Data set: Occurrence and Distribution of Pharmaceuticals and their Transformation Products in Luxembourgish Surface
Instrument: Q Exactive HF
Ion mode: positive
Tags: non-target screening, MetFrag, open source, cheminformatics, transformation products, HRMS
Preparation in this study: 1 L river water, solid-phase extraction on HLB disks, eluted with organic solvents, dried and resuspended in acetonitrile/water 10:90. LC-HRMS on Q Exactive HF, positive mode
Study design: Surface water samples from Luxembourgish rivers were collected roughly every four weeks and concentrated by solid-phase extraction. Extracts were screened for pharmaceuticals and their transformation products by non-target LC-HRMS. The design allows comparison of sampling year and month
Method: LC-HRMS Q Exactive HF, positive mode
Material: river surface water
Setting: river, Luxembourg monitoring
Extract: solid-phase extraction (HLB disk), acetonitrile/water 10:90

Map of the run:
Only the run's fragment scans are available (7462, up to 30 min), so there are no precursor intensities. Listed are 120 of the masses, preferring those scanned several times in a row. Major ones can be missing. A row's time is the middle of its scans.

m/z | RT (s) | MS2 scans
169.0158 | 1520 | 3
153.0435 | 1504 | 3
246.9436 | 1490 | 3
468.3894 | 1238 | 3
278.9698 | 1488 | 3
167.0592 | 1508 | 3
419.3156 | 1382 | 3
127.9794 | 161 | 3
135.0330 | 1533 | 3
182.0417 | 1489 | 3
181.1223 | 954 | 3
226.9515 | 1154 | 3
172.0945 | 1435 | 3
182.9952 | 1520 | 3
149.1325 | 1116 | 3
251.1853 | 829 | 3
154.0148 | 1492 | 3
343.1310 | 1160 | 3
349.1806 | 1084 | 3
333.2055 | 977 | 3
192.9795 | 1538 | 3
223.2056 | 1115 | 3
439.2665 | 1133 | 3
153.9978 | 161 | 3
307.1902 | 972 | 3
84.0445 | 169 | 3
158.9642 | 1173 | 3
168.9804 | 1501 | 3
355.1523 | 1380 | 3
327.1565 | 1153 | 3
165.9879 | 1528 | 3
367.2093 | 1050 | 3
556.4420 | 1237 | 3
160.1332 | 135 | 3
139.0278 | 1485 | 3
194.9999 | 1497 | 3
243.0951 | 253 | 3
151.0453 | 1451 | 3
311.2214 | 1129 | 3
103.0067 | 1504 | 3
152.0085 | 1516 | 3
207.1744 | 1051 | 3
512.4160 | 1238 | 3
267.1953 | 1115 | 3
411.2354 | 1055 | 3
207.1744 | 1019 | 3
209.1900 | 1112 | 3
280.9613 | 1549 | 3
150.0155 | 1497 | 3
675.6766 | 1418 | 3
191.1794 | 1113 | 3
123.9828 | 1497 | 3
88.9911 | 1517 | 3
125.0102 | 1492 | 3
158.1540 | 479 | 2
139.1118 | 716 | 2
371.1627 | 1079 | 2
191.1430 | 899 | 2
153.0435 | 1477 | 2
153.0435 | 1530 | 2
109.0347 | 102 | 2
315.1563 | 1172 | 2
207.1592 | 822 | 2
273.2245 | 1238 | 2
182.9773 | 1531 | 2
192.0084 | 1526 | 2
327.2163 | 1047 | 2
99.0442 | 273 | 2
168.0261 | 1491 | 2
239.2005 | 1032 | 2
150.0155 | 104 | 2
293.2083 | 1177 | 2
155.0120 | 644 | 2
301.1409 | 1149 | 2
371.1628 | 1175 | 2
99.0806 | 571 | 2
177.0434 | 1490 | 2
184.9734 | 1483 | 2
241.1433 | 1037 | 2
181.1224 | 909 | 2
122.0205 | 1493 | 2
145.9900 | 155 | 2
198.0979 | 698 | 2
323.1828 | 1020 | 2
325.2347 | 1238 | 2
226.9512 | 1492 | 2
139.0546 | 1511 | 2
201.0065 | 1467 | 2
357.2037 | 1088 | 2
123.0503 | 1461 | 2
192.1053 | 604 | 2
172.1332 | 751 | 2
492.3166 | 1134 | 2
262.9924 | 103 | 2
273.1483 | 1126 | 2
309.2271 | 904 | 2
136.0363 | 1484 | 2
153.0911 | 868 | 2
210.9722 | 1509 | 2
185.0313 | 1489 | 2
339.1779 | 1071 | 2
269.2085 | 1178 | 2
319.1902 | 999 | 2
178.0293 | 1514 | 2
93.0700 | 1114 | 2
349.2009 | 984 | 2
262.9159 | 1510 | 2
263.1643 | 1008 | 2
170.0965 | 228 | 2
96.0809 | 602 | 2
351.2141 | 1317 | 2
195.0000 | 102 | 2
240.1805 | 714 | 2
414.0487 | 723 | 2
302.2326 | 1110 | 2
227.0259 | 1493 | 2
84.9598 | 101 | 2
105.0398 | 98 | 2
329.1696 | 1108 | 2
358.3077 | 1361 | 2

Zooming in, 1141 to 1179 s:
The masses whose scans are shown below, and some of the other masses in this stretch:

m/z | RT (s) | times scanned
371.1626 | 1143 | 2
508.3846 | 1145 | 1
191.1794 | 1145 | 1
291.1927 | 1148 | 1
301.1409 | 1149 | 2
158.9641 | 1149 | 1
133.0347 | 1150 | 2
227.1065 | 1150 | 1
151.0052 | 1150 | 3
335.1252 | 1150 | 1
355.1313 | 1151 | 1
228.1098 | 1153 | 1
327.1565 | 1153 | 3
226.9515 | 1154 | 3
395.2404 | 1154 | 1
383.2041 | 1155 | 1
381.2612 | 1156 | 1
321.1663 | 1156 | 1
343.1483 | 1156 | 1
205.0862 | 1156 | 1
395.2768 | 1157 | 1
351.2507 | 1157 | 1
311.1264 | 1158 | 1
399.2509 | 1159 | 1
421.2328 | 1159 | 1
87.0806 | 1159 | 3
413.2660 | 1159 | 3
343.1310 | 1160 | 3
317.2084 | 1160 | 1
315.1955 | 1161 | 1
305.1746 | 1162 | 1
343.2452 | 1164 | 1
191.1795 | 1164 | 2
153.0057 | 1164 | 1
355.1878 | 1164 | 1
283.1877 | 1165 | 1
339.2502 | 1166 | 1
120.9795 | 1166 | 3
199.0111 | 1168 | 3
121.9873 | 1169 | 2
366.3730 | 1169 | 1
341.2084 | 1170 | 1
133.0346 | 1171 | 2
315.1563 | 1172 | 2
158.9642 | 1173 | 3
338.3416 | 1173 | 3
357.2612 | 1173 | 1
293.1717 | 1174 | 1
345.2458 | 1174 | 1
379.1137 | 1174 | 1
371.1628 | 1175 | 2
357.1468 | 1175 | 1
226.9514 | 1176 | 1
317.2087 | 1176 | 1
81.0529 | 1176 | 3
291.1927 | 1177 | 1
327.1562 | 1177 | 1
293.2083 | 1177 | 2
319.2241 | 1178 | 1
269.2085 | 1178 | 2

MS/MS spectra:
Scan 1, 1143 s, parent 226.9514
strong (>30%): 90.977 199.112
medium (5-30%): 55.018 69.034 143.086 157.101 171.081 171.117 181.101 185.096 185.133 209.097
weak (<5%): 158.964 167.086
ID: Likely salt cluster ion.

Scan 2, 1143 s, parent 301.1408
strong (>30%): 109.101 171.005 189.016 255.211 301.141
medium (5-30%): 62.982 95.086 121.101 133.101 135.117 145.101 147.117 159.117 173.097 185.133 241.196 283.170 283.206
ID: Likely formula C16H22O4 ([M+Na]+, ion C16H22NaO4+).
Fragment ions: m/z 95.086 C7H11+; m/z 109.101 C8H13+ (loss of C8H9NaO4); m/z 121.101 C9H13+ (loss of C7H9NaO4); m/z 133.101 C10H13+ (loss of C6H9NaO4); m/z 135.117 C10H15+ (loss of C6H7NaO4); m/z 145.101 C11H13+ (loss of C5H9NaO4); m/z 147.117 C11H15+ (loss of C5H7NaO4); m/z 159.117 C12H15+ (loss of C4H7NaO4); m/z 173.097 C12H13O+ (loss of C4H9NaO3); m/z 185.133 C14H17+ (loss of C2H5NaO4); m/z 189.016 C8H6NaO4+ (loss of C8H16); m/z 301.141 precursor
Structure candidates for C16H22O4 [M+Na]+, most likely first: MEHP, CCCCC(CC)COC(=O)c1ccccc1C(=O)O, p=27%; Octyl hydrogen phthalate, CCCCCCCCOC(=O)c1ccccc1C(=O)O, p=4%; not listed, p=69%

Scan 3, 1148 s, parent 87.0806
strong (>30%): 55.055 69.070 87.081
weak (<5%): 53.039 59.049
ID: Likely formula C5H10O ([M+H]+, ion C5H11O+). Class: Organooxygen compounds.
Fragment ions: m/z 55.055 C4H7+ (loss of CH4O); m/z 59.049 C3H7O+ (loss of C2H4); m/z 69.070 C5H9+ (loss of H2O); m/z 87.081 precursor
Structure candidates for C5H10O [M+H]+, most likely first: Pentanal, CCCCC=O, p=6%; 2-Pentanone, CCCC(C)=O, p=5%; Isovaleraldehyde, CC(C)CC=O, p=5%; not listed, p=84%

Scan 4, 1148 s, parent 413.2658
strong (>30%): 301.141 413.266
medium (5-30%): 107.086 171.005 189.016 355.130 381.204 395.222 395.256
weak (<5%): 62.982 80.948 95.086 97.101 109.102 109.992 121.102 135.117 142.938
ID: Tentatively Diisooctyl phthalate, CC(C)CCCCCOC(=O)c1ccccc1C(=O)OCCCCCC(C)C or a related isomer (C24H38O4, [M+Na]+). Class: Benzene and substituted derivatives.
Fragment ions: m/z 95.086 C7H11+; m/z 97.101 C7H13+; m/z 107.086 C8H11+; m/z 109.102 C8H13+; m/z 121.102 C9H13+; m/z 135.117 C10H15+; m/z 189.016 C8H6NaO4+; m/z 301.141 C16H22NaO4+ (loss of C8H16); m/z 395.256 C24H36NaO3+ (loss of H2O); m/z 413.266 precursor

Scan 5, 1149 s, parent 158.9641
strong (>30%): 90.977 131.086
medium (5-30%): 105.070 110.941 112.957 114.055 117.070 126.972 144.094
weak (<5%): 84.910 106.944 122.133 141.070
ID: Likely salt cluster ion.

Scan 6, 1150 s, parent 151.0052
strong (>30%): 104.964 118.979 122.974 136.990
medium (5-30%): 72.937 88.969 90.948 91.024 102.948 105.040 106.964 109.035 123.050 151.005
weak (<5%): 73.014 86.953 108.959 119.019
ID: Probably not a sample metabolite as such: iron adduct ion, FeC3H11O3+.

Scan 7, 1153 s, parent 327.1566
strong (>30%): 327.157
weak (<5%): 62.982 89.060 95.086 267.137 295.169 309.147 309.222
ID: Best ion formula, uncertain: C18H24NaO4+.
Fragment ions: m/z 95.086 C7H11+; m/z 267.137 C16H20NaO2+ (loss of C2H4O2); m/z 309.147 C18H22NaO3+ (loss of H2O); m/z 327.157 precursor
Structure candidates for C18H24O4 [M+Na]+, most likely first: CC1(C)CC(=O)C(C2COC3=C2C(=O)CC(C)(C)C3)C(=O)C1, p=12%; not listed, p=88%

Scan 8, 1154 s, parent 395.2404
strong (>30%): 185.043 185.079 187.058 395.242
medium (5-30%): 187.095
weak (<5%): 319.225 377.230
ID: Likely formula C20H36O6 ([M+Na]+, ion C20H36NaO6+).
Fragment ions: m/z 185.043 C6H10NaO5+; m/z 185.079 C7H14NaO4+; m/z 187.058 C6H12NaO5+; m/z 187.095 C7H16NaO4+; m/z 395.242 precursor

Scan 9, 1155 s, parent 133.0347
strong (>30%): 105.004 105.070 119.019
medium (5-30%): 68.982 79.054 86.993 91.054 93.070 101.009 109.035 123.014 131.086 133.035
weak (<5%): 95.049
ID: Probably not a sample metabolite as such: magnesium adduct ion, MgC3H9O4+.

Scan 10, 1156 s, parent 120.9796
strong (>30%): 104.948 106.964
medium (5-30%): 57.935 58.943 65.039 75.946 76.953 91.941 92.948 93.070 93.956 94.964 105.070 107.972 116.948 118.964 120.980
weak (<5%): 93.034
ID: Likely inorganic or metal-containing ion.

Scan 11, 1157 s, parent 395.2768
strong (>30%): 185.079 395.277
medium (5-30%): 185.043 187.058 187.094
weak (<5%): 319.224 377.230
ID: Best ion formula, uncertain: C21H40NaO5+.
Fragment ions: m/z 185.043 C6H10NaO5+; m/z 185.079 C7H14NaO4+; m/z 187.058 C6H12NaO5+; m/z 187.094 C7H16NaO4+; m/z 395.277 precursor

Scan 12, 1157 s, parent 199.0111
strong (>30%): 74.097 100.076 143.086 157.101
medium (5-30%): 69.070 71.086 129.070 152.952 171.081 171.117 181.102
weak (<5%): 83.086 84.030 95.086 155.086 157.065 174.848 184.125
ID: Probably not a sample metabolite as such: nickel adduct ion, NiC4H13O5+. A better scan would help confirm this.

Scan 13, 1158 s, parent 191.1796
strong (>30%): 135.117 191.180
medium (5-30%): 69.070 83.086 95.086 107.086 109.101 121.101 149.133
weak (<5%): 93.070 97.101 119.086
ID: The ion is C14H23+.
Fragment ions: m/z 69.070 C5H9+ (loss of C9H14); m/z 83.086 C6H11+ (loss of C8H12); m/z 93.070 C7H9+ (loss of C7H14); m/z 95.086 C7H11+ (loss of C7H12); m/z 107.086 C8H11+ (loss of C6H12); m/z 109.101 C8H13+ (loss of C6H10); m/z 121.101 C9H13+ (loss of C5H10); m/z 135.117 C10H15+ (loss of C4H8); m/z 149.133 C11H17+ (loss of C3H6); m/z 191.180 precursor
Structure candidates for C14H24O [M+H-H2O]+, most likely first: CC(C)=CC1(O)C2(C)CCC(C2)C1(C)C, p=8%; 2-methyl-4-(2,6,6-trimethylcyclohexen-1-yl)but-3-en-2-ol, CC1=C(C=CC(C)(C)O)C(C)(C)CCC1, p=4%; 1,2,3,3,5,6-hexamethylbicyclo[2.2.2]oct-5-en-2-ol, CC1=C(C)C2(C)CCC1C(C)(C)C2(C)O, p=3%; not listed, p=85%

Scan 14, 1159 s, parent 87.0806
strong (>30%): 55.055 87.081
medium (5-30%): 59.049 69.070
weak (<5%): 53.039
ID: Likely formula C5H10O ([M+H]+, ion C5H11O+). Class: Organooxygen compounds.
Fragment ions: m/z 55.055 C4H7+ (loss of CH4O); m/z 59.049 C3H7O+ (loss of C2H4); m/z 69.070 C5H9+ (loss of H2O); m/z 87.081 precursor
Structure candidates for C5H10O [M+H]+, most likely first: Pentanal, CCCCC=O, p=6%; 2-Pentanone, CCCC(C)=O, p=5%; Isovaleraldehyde, CC(C)CC=O, p=5%; not listed, p=84%

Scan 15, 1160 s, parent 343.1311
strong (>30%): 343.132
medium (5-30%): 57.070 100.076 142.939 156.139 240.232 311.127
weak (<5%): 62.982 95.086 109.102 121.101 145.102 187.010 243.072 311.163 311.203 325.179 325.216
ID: Best ion formula, uncertain: C18H24KO4+. This ion alone may not settle the call.

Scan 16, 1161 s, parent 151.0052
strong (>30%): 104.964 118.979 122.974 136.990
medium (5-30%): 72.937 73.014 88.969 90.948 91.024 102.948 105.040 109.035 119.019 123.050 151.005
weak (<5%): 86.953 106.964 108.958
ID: Probably not a sample metabolite as such: iron adduct ion, FeC3H11O3+.

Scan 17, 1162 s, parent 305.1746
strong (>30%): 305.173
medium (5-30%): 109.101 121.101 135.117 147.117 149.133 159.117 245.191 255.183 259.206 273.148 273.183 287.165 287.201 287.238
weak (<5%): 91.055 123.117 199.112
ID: The ion is C18H25O4+.
Fragment ions: m/z 91.055 C7H7+; m/z 109.101 C8H13+ (loss of C10H12O4); m/z 121.101 C9H13+ (loss of C9H12O4); m/z 123.117 C9H15+ (loss of C9H10O4); m/z 135.117 C10H15+ (loss of C8H10O4); m/z 147.117 C11H15+ (loss of C7H10O4); m/z 149.133 C11H17+ (loss of C7H8O4); m/z 159.117 C12H15+ (loss of C6H10O4); m/z 199.112 C14H15O+ (loss of C4H10O3); m/z 273.148 C17H21O3+ (loss of CH4O); m/z 287.165 C18H23O3+ (loss of H2O); m/z 305.173 precursor
Structure candidates for C18H24O4 [M+H]+, most likely first: Miliusol, CC(C)=CCCC(C)=CC1OC(=O)CC12CC(O)C=CC2=O, p=34%; C=C1CCC(C2CC(=O)OC2=O)C(=O)CCC2C1CC2(C)C, p=3%; not listed, p=63%

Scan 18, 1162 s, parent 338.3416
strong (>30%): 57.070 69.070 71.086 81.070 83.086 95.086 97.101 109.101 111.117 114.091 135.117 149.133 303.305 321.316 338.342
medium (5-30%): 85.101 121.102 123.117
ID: [M+H]+ of FA 22:1 amide, C22H43NO; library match, given at the level the spectrum supports.
Fragment ions: m/z 57.070 C4H9+; m/z 69.070 C5H9+; m/z 71.086 C5H11+; m/z 81.070 C6H9+; m/z 83.086 C6H11+; m/z 85.101 C6H13+; m/z 95.086 C7H11+; m/z 97.101 C7H13+; m/z 109.101 C8H13+; m/z 111.117 C8H15+; m/z 114.091 C6H12NO+; m/z 121.102 C9H13+; m/z 123.117 C9H15+; m/z 135.117 C10H15+; m/z 149.133 C11H17+; m/z 303.305 C22H39+ (loss of H2O + NH3); m/z 321.316 C22H41O+ (loss of NH3); m/z 338.342 precursor

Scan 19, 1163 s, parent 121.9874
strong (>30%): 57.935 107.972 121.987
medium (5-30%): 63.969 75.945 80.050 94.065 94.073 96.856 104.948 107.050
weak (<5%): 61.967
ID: Likely inorganic or metal-containing ion.

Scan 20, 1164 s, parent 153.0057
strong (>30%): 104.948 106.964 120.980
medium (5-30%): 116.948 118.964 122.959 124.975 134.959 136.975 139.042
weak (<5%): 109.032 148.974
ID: Likely inorganic or metal-containing ion.

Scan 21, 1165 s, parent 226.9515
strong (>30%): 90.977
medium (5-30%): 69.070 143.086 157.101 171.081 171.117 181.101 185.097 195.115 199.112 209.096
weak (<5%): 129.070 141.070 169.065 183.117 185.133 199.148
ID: Likely salt cluster ion.

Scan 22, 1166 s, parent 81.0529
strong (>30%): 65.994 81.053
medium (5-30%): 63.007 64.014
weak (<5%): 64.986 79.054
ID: Best ion formula, uncertain: C5H6N+. What was isolated is the M+1 isotope of that ion.

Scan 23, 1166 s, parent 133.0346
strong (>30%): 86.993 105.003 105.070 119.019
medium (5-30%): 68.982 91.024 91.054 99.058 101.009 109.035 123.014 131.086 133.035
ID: Probably not a sample metabolite as such: magnesium adduct ion, MgC3H9O4+.

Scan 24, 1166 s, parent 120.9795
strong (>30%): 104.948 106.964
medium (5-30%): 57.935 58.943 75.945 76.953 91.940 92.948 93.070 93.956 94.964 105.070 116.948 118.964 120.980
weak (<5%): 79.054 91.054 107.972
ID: Likely inorganic or metal-containing ion.

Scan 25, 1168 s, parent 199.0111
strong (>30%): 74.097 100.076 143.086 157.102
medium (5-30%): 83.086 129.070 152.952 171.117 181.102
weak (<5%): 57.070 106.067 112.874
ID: Probably not a sample metabolite as such: nickel adduct ion, NiC4H13O5+. A better scan would help confirm this.

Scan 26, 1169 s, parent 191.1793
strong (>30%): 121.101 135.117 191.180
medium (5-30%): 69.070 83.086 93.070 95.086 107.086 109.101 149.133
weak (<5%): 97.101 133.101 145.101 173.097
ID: The ion is C14H23+.
Fragment ions: m/z 69.070 C5H9+ (loss of C9H14); m/z 83.086 C6H11+ (loss of C8H12); m/z 93.070 C7H9+ (loss of C7H14); m/z 95.086 C7H11+ (loss of C7H12); m/z 97.101 C7H13+ (loss of C7H10); m/z 107.086 C8H11+ (loss of C6H12); m/z 109.101 C8H13+ (loss of C6H10); m/z 121.101 C9H13+ (loss of C5H10); m/z 135.117 C10H15+ (loss of C4H8); m/z 149.133 C11H17+ (loss of C3H6); m/z 191.180 precursor
Structure candidates for C14H24O [M+H-H2O]+, most likely first: CC(C)=CC1(O)C2(C)CCC(C2)C1(C)C, p=8%; 2-methyl-4-(2,6,6-trimethylcyclohexen-1-yl)but-3-en-2-ol, CC1=C(C=CC(C)(C)O)C(C)(C)CCC1, p=4%; 1,2,3,3,5,6-hexamethylbicyclo[2.2.2]oct-5-en-2-ol, CC1=C(C)C2(C)CCC1C(C)(C)C2(C)O, p=3%; not listed, p=85%

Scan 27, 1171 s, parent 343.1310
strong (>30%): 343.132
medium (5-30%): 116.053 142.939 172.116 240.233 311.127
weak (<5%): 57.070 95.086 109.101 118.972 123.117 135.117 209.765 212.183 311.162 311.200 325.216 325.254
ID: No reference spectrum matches. No confident formula. By mass alone: 123.117 C9H15+, 109.101 C8H13+, 95.086 C7H11+, 57.070 C4H9+.

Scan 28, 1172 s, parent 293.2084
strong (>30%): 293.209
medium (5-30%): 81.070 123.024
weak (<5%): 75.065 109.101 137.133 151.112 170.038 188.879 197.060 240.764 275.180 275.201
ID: Best ion formula, uncertain: C16H30NaO3+. This ion alone may not settle the call.

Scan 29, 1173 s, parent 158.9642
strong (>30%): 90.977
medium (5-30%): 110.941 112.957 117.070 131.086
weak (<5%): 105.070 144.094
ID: Likely salt cluster ion.

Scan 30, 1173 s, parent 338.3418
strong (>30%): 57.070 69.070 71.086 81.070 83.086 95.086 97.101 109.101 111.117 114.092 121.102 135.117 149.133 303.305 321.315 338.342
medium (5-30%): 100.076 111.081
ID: Likely formula C22H43NO ([M+H]+, ion C22H44NO+). Class: Fatty Acyls.
Fragment ions: m/z 57.070 C4H9+; m/z 69.070 C5H9+; m/z 71.086 C5H11+; m/z 81.070 C6H9+; m/z 83.086 C6H11+; m/z 95.086 C7H11+; m/z 97.101 C7H13+; m/z 100.076 C5H10NO+; m/z 109.101 C8H13+; m/z 111.081 C7H11O+; m/z 111.117 C8H15+; m/z 114.092 C6H12NO+; m/z 121.102 C9H13+; m/z 135.117 C10H15+; m/z 149.133 C11H17+; m/z 303.305 C22H39+ (loss of H2O + NH3); m/z 321.315 C22H41O+ (loss of NH3); m/z 338.342 precursor

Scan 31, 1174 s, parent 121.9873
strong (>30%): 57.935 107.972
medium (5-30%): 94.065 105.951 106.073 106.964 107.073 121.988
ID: Likely inorganic or metal-containing ion.

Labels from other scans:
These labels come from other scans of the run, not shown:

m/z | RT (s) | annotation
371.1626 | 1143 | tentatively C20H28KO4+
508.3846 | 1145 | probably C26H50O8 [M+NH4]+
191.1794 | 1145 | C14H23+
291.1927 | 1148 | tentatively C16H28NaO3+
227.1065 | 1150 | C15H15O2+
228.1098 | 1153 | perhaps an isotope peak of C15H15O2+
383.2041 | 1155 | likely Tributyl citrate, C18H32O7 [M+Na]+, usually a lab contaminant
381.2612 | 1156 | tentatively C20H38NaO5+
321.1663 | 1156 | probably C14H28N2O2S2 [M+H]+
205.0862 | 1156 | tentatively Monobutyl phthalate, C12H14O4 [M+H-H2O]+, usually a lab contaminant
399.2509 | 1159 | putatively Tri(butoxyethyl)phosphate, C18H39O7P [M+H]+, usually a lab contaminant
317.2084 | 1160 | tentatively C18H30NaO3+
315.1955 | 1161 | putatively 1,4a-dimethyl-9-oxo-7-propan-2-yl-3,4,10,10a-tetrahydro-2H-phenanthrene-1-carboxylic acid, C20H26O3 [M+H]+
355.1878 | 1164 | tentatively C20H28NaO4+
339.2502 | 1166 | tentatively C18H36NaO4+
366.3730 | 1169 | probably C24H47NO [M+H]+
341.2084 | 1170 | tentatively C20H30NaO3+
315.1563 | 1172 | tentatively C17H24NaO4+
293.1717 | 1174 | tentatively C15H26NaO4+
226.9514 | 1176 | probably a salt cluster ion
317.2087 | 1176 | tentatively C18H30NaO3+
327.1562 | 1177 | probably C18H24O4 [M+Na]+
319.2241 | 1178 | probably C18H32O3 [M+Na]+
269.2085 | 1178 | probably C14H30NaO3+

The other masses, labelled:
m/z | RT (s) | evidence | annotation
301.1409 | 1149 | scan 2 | probably C16H22O4 [M+Na]+
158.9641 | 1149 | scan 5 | probably a salt cluster ion
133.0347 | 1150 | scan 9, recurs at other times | probably a magnesium adduct ion (perhaps background, or a peak's tail)
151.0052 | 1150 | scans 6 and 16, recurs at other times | probably an iron adduct ion (perhaps background, or a peak's tail)
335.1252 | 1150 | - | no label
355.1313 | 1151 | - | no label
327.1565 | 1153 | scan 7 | tentatively C18H24NaO4+
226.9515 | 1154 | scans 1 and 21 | probably a salt cluster ion
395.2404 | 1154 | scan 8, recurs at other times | probably C20H36O6 [M+Na]+ (perhaps background, or a peak's tail)
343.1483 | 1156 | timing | probably [M+Na]+ of the molecule that gives 321.1663 (C14H28N2O2S2)
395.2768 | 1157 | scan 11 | tentatively C21H40NaO5+
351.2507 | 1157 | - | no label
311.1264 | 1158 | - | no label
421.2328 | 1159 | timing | probably [M+Na]+ of the molecule that gives 399.2509 (putatively Tri(butoxyethyl)phosphate), usually a lab contaminant
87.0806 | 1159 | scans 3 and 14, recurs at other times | probably C5H10O [M+H]+ (perhaps background, or a peak's tail)
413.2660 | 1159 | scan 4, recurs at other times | tentatively Diisooctyl phthalate or an isomer, C24H38O4 [M+Na]+, usually a lab contaminant (perhaps background, or a peak's tail)
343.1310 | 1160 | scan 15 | tentatively C18H24KO4+
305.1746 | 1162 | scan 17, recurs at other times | C18H25O4+ (perhaps background, or a peak's tail)
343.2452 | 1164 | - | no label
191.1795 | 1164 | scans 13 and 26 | C14H23+
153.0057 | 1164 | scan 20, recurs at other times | probably an inorganic or metal-containing ion (perhaps background, or a peak's tail)
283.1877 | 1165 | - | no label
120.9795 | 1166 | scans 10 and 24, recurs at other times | probably an inorganic or metal-containing ion (perhaps background, or a peak's tail)
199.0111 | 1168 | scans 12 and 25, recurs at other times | probably a nickel adduct ion (perhaps background, or a peak's tail)
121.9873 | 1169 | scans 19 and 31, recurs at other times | probably an inorganic or metal-containing ion (perhaps background, or a peak's tail)
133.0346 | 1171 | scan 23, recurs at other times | probably a magnesium adduct ion (perhaps background, or a peak's tail)
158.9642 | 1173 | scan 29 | probably a salt cluster ion
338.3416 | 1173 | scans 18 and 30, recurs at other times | putatively FA 22:1 amide, C22H43NO [M+H]+, usually a lab contaminant (perhaps background, or a peak's tail)
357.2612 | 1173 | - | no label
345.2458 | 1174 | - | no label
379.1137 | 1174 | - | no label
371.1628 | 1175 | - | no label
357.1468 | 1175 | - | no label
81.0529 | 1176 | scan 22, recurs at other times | perhaps an isotope peak of C5H6N+ (perhaps background, or a peak's tail)
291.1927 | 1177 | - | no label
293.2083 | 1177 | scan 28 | tentatively C16H30NaO3+

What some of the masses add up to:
- At 1156 s, 2 masses probably come from one molecule, C14H28N2O2S2: 321.1663 [M+H]+ and 343.1483 [M+Na]+.
- At 1159 s, 2 masses probably come from one molecule, putatively Tri(butoxyethyl)phosphate (C18H39O7P), usually a lab contaminant: 399.2509 [M+H]+ and 421.2328 [M+Na]+.